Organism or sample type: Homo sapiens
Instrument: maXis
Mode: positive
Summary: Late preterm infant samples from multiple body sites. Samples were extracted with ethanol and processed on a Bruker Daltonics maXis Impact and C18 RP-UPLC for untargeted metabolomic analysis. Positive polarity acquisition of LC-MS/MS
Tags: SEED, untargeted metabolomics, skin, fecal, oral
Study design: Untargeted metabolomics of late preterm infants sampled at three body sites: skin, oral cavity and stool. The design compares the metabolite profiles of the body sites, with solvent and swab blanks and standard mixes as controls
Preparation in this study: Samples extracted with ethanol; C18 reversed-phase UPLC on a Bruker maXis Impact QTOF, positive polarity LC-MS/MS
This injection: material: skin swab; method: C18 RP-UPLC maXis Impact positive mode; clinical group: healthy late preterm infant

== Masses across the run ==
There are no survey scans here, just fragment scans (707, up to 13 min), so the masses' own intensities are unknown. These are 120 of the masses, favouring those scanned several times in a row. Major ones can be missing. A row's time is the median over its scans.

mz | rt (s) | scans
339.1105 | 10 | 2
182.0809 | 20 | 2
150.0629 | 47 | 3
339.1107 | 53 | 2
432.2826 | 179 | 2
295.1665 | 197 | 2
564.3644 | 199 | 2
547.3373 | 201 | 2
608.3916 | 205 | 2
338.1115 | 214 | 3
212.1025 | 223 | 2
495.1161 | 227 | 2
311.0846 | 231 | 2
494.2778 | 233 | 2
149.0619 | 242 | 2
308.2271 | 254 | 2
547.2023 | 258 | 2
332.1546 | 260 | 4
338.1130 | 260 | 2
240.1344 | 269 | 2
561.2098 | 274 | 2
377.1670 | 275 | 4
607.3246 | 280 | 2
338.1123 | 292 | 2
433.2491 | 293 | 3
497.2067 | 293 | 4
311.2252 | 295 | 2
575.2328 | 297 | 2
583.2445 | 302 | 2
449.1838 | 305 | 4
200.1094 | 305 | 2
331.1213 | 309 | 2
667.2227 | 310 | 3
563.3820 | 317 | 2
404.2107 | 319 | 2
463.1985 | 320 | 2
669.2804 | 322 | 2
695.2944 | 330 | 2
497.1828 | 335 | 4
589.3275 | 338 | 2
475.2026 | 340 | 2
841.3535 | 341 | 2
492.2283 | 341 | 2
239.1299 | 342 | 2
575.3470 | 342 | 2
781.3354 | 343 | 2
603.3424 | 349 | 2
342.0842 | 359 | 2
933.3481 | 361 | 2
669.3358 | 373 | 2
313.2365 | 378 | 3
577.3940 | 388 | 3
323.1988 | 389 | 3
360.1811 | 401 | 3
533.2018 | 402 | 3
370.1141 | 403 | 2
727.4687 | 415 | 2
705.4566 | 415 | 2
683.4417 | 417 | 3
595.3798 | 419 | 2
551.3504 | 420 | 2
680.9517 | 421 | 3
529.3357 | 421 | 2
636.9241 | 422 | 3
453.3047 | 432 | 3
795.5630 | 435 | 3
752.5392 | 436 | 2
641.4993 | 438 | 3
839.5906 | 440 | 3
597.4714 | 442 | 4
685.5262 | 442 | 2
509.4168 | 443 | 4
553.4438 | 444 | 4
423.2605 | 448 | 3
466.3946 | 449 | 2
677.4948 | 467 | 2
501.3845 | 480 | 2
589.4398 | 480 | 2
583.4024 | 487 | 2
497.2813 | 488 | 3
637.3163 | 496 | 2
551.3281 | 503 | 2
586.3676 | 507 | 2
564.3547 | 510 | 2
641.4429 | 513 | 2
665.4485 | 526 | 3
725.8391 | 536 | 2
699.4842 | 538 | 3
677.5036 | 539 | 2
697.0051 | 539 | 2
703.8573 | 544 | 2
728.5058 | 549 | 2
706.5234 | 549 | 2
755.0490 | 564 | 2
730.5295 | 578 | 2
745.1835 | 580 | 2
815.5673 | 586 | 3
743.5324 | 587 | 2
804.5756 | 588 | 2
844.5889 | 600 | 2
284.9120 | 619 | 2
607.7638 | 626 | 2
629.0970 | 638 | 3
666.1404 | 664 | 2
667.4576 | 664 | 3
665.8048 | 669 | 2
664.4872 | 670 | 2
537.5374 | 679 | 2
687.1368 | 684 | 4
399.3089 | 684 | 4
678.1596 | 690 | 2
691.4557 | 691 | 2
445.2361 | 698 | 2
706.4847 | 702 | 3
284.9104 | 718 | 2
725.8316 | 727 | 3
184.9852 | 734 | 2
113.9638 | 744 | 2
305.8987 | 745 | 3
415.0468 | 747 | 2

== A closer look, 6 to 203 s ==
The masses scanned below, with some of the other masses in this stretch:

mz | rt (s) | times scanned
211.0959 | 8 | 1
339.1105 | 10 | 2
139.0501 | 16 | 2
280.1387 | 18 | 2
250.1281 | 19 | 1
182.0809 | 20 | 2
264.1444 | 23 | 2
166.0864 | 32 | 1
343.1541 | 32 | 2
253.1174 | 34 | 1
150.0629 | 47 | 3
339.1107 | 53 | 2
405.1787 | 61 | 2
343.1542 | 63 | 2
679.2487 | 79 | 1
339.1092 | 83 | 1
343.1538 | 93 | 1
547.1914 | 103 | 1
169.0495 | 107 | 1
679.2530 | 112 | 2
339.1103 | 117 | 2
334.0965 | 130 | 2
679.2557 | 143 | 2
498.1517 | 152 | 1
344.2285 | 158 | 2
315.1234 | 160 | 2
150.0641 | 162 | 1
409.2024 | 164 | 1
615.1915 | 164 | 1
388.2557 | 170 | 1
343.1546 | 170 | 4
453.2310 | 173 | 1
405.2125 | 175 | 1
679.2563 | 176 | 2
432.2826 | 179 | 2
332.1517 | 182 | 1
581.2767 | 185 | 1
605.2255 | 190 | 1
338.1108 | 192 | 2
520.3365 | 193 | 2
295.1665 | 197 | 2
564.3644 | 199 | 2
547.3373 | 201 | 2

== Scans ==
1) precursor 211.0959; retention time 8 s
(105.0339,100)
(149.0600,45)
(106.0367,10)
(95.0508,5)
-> [M+H]+ of C11H14O4, probably 2-(2-Hydroxyethoxy)ethyl benzoate, O=C(OCCOCCO)c1ccccc1. Estimated probability 0.75. Class: Benzene and substituted derivatives.
Peak assignments: 149.0600 = C9H9O2+ (C2H6O2 lost); 105.0339 = C7H5O+ benzoyl; 95.0508 = C6H7O+
Ranked candidates for C11H14O4 [M+H]+: 2-(2-Hydroxyethoxy)ethyl benzoate, O=C(OCCOCCO)c1ccccc1 (0.75); something else (0.25)

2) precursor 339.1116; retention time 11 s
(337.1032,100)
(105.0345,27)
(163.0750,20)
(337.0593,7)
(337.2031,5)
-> [M+Na]+ of C18H18O5, probably Diethylene glycol dibenzoate, O=C(OCCOCCOC(=O)c1ccccc1)c1ccccc1. What was isolated is the M+2 isotope of that ion. Estimated probability 0.71.

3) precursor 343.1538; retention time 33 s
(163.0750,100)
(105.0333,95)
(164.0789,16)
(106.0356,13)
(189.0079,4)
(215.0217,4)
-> Tentatively Di(propylene glycol) dibenzoate, CC(COCC(C)OC(=O)c1ccccc1)OC(=O)c1ccccc1 (C20H22O5, [M+H]+). Estimated probability 0.61.
Peak assignments: 163.0750 = C10H11O2+; 105.0333 = C7H5O+
Ranked candidates for C20H22O5 [M+H]+: Di(propylene glycol) dibenzoate, CC(COCC(C)OC(=O)c1ccccc1)OC(=O)c1ccccc1 (0.61); 2-(2-benzoyloxypropoxy)propyl benzoate, CC(COC(=O)c1ccccc1)OCC(C)OC(=O)c1ccccc1 (0.11); 3-(3-benzoyloxypropoxy)propyl benzoate, O=C(OCCCOCCCOC(=O)c1ccccc1)c1ccccc1 (0.10); 2-(1-benzoyloxypropan-2-yloxy)propyl benzoate, CC(COC(=O)c1ccccc1)OC(C)COC(=O)c1ccccc1 (0.09); something else (0.09)

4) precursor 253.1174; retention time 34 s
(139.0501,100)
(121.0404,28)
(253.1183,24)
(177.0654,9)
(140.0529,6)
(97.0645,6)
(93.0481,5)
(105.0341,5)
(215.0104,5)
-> Ion formula probably C12H17N2O4+. A better scan would help confirm this. Estimated probability 0.71.
Peak assignments: 253.1183 = C12H17N2O4+ (precursor); 177.0654 = C9H9N2O2+ (C3H8O2 lost); 139.0501 = C6H7N2O2+; 121.0404 = C6H5N2O+; 105.0341 = C7H5O+; 97.0645 = C6H9O+

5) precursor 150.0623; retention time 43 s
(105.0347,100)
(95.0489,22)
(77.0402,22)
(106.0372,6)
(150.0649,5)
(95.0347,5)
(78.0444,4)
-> Ion formula C9H9O2+; adduct and structure open. What was isolated is the M+1 isotope of that ion. Estimated probability 0.92.

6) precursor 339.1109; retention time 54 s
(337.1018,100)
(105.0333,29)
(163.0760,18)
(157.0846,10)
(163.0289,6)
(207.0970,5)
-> [M+Na]+ of C18H18O5, probably Diethylene glycol dibenzoate, O=C(OCCOCCOC(=O)c1ccccc1)c1ccccc1. What was isolated is the M+2 isotope of that ion. Estimated probability 0.75.

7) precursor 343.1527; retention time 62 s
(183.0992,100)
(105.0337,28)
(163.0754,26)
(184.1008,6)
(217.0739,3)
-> Ion formula probably C20H23O5+. Much of the strong signal is not assigned to this ion.

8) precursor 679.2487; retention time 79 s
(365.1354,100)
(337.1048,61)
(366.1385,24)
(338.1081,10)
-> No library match. Tentative formulas, best first: C29H43O18+ 0.16.

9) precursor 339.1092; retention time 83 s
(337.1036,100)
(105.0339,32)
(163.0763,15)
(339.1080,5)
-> Tentatively Diethylene glycol dibenzoate, O=C(OCCOCCOC(=O)c1ccccc1)c1ccccc1 (C18H18O5, [M+Na]+). What was isolated is the M+2 isotope of that ion. Estimated probability 0.58.

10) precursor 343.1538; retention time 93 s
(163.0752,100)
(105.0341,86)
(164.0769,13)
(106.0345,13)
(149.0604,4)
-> Tentatively Di(propylene glycol) dibenzoate, CC(COCC(C)OC(=O)c1ccccc1)OC(=O)c1ccccc1 (C20H22O5, [M+H]+). Estimated probability 0.61.
Peak assignments: 163.0752 = C10H11O2+; 149.0604 = C9H9O2+; 105.0341 = C7H5O+
Ranked candidates for C20H22O5 [M+H]+: Di(propylene glycol) dibenzoate, CC(COCC(C)OC(=O)c1ccccc1)OC(=O)c1ccccc1 (0.61); 2-(2-benzoyloxypropoxy)propyl benzoate, CC(COC(=O)c1ccccc1)OCC(C)OC(=O)c1ccccc1 (0.11); 3-(3-benzoyloxypropoxy)propyl benzoate, O=C(OCCCOCCCOC(=O)c1ccccc1)c1ccccc1 (0.10); 2-(1-benzoyloxypropan-2-yloxy)propyl benzoate, CC(COC(=O)c1ccccc1)OC(C)COC(=O)c1ccccc1 (0.09); something else (0.09)

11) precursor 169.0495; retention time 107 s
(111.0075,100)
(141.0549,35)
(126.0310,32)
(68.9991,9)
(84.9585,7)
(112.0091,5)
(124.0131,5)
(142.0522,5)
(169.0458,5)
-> Tentatively 2,6-Dimethoxyquinone, COC1=CC(=O)C=C(OC)C1=O (C8H8O4, [M+H]+). Estimated probability 0.60.
Peak assignments: 141.0549 = C7H9O3+ (CO lost); 111.0075 = C5H3O3+ (C3H6O lost); 68.9991 = C3HO2+
Ranked candidates for C8H8O4 [M+H]+: 2,6-Dimethoxyquinone, COC1=CC(=O)C=C(OC)C1=O (0.60); 2,5-Dimethoxy-1,4-benzoquinone, COC1=CC(=O)C(OC)=CC1=O (0.14); 4,5-dimethoxycyclohexa-3,5-diene-1,2-dione, COC1=CC(=O)C(=O)C=C1OC (0.05); 3,5-dimethoxycyclohexa-3,5-diene-1,2-dione, COC1=CC(=O)C(=O)C(OC)=C1 (0.04); something else (0.17)

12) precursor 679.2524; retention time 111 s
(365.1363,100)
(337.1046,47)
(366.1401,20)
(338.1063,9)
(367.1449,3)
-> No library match. Tentative formulas, best first: C40H39O10+ 0.14.

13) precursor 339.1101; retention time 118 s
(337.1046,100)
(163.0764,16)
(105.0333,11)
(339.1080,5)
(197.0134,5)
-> Tentatively Diethylene glycol dibenzoate, O=C(OCCOCCOC(=O)c1ccccc1)c1ccccc1 (C18H18O5, [M+Na]+). What was isolated is the M+2 isotope of that ion. Estimated probability 0.57.

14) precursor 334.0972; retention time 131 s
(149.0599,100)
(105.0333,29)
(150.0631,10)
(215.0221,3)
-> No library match. No formula scored well.

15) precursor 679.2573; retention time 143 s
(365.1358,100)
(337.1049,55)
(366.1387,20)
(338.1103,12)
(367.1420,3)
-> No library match. Tentative formulas, best first: C28H43N2O17+ 0.09.

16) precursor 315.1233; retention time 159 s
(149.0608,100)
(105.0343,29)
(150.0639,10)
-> Tentatively Diethylene glycol dibenzoate, O=C(OCCOCCOC(=O)c1ccccc1)c1ccccc1 (C18H18O5, [M+H]+). Estimated probability 0.56.
Peak assignments: 149.0608 = C9H9O2+; 105.0343 = C7H5O+
Ranked candidates for C18H18O5 [M+H]+: Diethylene glycol dibenzoate, O=C(OCCOCCOC(=O)c1ccccc1)c1ccccc1 (0.56); something else (0.44)

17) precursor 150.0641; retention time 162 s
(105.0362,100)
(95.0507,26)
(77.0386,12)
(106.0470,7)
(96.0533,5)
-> Likely formula C7H7N3O ([M+H]+, ion C7H8N3O+). Much of the strong signal is not assigned to this ion.

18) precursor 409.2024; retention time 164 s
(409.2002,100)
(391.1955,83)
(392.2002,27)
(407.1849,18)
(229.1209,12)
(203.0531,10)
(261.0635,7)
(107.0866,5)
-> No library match. Tentative formulas, best first: C23H26FN4O2+ 0.79. If right, neutral C23H25FN4O2, [M+H]+. Assuming C23H26FN4O2+: assigned ions: 391.1955 C23H24FN4O+, 261.0635 C16H9N2O2+, 229.1209 C15H17O2+, 203.0531 C12H8FO2+. Precursor loses H2O to 391.1955.

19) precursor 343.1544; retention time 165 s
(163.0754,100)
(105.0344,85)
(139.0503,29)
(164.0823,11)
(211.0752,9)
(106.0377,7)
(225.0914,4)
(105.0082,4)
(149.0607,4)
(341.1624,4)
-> Tentatively Di(propylene glycol) dibenzoate, CC(COCC(C)OC(=O)c1ccccc1)OC(=O)c1ccccc1 (C20H22O5, [M+H]+). Estimated probability 0.59.
Peak assignments: 225.0914 = C15H13O2+; 211.0752 = C14H11O2+; 163.0754 = C10H11O2+; 149.0607 = C9H9O2+; 105.0344 = C7H5O+
Ranked candidates for C20H22O5 [M+H]+: Di(propylene glycol) dibenzoate, CC(COCC(C)OC(=O)c1ccccc1)OC(=O)c1ccccc1 (0.59); 2-(2-benzoyloxypropoxy)propyl benzoate, CC(COC(=O)c1ccccc1)OCC(C)OC(=O)c1ccccc1 (0.11); 3-(3-benzoyloxypropoxy)propyl benzoate, O=C(OCCCOCCCOC(=O)c1ccccc1)c1ccccc1 (0.10); 2-(1-benzoyloxypropan-2-yloxy)propyl benzoate, CC(COC(=O)c1ccccc1)OC(C)COC(=O)c1ccccc1 (0.09); something else (0.11)

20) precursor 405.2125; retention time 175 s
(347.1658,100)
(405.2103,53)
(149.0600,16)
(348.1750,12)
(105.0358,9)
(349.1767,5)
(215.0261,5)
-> Likely formula C18H30N4O5 ([M+Na]+, ion C18H30N4NaO5+). Another ion of the same compound would help confirm this. Estimated probability 0.78.
Peak assignments: 405.2103 = C18H30N4NaO5+ (precursor); 348.1750 = C17H27NNaO5+ (CH3N3 lost); 347.1658 = C15H24N4NaO4+ (C3H6O lost); 149.0600 = C9H9O2+

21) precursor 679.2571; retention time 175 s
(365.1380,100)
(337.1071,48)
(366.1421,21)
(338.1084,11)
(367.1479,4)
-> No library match. Tentative formulas, best first: C33H43O15+ 0.27; C31H44NaO15+ 0.11.

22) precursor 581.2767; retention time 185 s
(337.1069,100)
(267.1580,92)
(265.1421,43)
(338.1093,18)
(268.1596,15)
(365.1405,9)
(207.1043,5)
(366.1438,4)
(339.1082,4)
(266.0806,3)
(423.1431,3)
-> Likely formula C31H42O9 ([M+Na]+, ion C31H42NaO9+). A better scan would help confirm this. Estimated probability 0.71.
Peak assignments: 207.1043 = C12H15O3+

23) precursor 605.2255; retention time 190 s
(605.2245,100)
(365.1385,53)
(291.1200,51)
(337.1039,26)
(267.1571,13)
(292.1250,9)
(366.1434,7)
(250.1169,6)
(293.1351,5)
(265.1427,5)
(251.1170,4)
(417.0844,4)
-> Likely Lyoniresinol 9'-glucoside, COc1cc(C2c3c(cc(OC)c(O)c3OC)CC(CO)C2COC2OC(CO)C(O)C(O)C2O)cc(OC)c1O or a close isomer (C28H38O13, [M+Na]+). Estimated probability 0.72.
Peak assignments: 605.2245 = C28H38NaO13+ (precursor); 417.0844 = C18H18NaO10+; 337.1039 = C18H18NaO5+

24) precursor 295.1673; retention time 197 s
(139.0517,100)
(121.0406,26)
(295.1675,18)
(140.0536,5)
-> Likely formula C15H22N2O4 ([M+H]+, ion C15H23N2O4+). Estimated probability 0.86.
Peak assignments: 295.1675 = C15H23N2O4+ (precursor); 139.0517 = C6H7N2O2+; 121.0406 = C6H5N2O+

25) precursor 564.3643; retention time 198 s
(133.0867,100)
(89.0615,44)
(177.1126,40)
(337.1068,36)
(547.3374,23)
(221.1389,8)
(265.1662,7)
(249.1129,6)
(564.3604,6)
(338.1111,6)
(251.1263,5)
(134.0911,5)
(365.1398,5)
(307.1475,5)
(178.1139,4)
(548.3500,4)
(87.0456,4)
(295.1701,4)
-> Level 3: C24H50O13 | [M+NH4]+ | dodecaethylene glycol or isomer | OCCOCCOCCOCCOCCOCCOCCOCCOCCOCCOCCOCCO.
Peak assignments: 564.3604 = C24H54NO13+ (precursor); 547.3374 = C24H51O13+ (NH3 lost); 265.1662 = C12H25O6+; 221.1389 = C10H21O5+; 177.1126 = C8H17O4+; 133.0867 = C6H13O3+; 89.0615 = C4H9O2+; 87.0456 = C4H7O2+

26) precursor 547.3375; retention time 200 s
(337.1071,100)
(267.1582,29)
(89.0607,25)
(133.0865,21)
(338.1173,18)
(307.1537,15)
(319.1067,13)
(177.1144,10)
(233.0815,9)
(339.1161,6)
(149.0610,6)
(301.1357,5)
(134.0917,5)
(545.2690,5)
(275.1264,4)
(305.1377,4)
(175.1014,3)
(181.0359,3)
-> Appears at about the same time as scan 25, and the two masses fit one molecule, C24H50O13, as [M+NH4]+ there and [M+H]+ here. That would make the ion C24H51O13+.

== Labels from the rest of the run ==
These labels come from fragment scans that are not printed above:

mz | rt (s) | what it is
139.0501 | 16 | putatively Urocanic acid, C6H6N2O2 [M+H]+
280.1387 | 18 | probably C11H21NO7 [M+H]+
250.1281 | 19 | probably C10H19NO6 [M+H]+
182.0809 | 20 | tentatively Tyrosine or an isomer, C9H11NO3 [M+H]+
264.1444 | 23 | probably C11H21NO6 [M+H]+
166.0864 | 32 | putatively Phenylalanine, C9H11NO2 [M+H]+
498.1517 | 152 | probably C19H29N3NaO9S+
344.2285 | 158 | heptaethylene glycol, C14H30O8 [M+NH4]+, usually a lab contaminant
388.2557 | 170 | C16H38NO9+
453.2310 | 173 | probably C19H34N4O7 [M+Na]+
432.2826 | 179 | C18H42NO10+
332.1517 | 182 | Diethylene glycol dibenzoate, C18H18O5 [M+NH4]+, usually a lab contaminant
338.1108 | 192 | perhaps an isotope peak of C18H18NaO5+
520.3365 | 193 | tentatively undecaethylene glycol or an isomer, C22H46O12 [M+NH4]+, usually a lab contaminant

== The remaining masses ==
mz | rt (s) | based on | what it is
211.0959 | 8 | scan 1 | likely 2-(2-Hydroxyethoxy)ethyl benzoate, C11H14O4 [M+H]+, usually a lab contaminant
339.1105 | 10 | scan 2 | perhaps an isotope peak of C18H18NaO5+
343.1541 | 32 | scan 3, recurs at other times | tentatively Di(propylene glycol) dibenzoate, C20H22O5 [M+H]+, usually a lab contaminant (perhaps background, or a peak's tail)
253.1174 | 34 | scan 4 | tentatively C12H17N2O4+
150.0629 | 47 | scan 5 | perhaps an isotope peak of C9H9O2+
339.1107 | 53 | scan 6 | perhaps an isotope peak of C18H18NaO5+
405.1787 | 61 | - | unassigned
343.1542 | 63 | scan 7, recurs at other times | tentatively C20H23O5+ (the spectrum may be mixed) (perhaps background, or a peak's tail)
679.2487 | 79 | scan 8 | unassigned
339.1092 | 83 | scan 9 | perhaps an isotope peak of C18H18NaO5+
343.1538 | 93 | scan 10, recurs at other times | tentatively Di(propylene glycol) dibenzoate, C20H22O5 [M+H]+, usually a lab contaminant (perhaps background, or a peak's tail)
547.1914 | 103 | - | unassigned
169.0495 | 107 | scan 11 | tentatively 2,6-Dimethoxyquinone, C8H8O4 [M+H]+
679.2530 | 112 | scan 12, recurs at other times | unassigned (perhaps background, or a peak's tail)
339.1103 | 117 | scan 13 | perhaps an isotope peak of C18H18NaO5+
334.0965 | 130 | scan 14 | unassigned
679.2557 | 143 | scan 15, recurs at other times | unassigned (perhaps background, or a peak's tail)
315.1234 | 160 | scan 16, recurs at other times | tentatively Diethylene glycol dibenzoate, C18H18O5 [M+H]+, usually a lab contaminant (perhaps background, or a peak's tail)
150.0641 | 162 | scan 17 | probably C7H7N3O [M+H]+ (the spectrum may be mixed)
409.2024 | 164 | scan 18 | unassigned
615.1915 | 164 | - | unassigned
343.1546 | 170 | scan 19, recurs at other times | tentatively Di(propylene glycol) dibenzoate, C20H22O5 [M+H]+, usually a lab contaminant (perhaps background, or a peak's tail)
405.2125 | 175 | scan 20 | probably C18H30N4O5 [M+Na]+
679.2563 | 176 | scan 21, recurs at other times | unassigned (perhaps background, or a peak's tail)
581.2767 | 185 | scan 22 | probably C31H42O9 [M+Na]+
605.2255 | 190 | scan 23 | likely Lyoniresinol 9'-glucoside or an isomer, C28H38O13 [M+Na]+
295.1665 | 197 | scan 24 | probably C15H22N2O4 [M+H]+
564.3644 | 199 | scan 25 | tentatively dodecaethylene glycol or an isomer, C24H50O13 [M+NH4]+, usually a lab contaminant
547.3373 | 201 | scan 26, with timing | probably [M+H]+ of the molecule that gives 564.3644 (tentatively dodecaethylene glycol or an isomer), usually a lab contaminant

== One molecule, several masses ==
- At 199 s, 2 masses probably come from one molecule, tentatively dodecaethylene glycol or an isomer (C24H50O13), usually a lab contaminant: 564.3644 [M+NH4]+ and 547.3373 [M+H]+.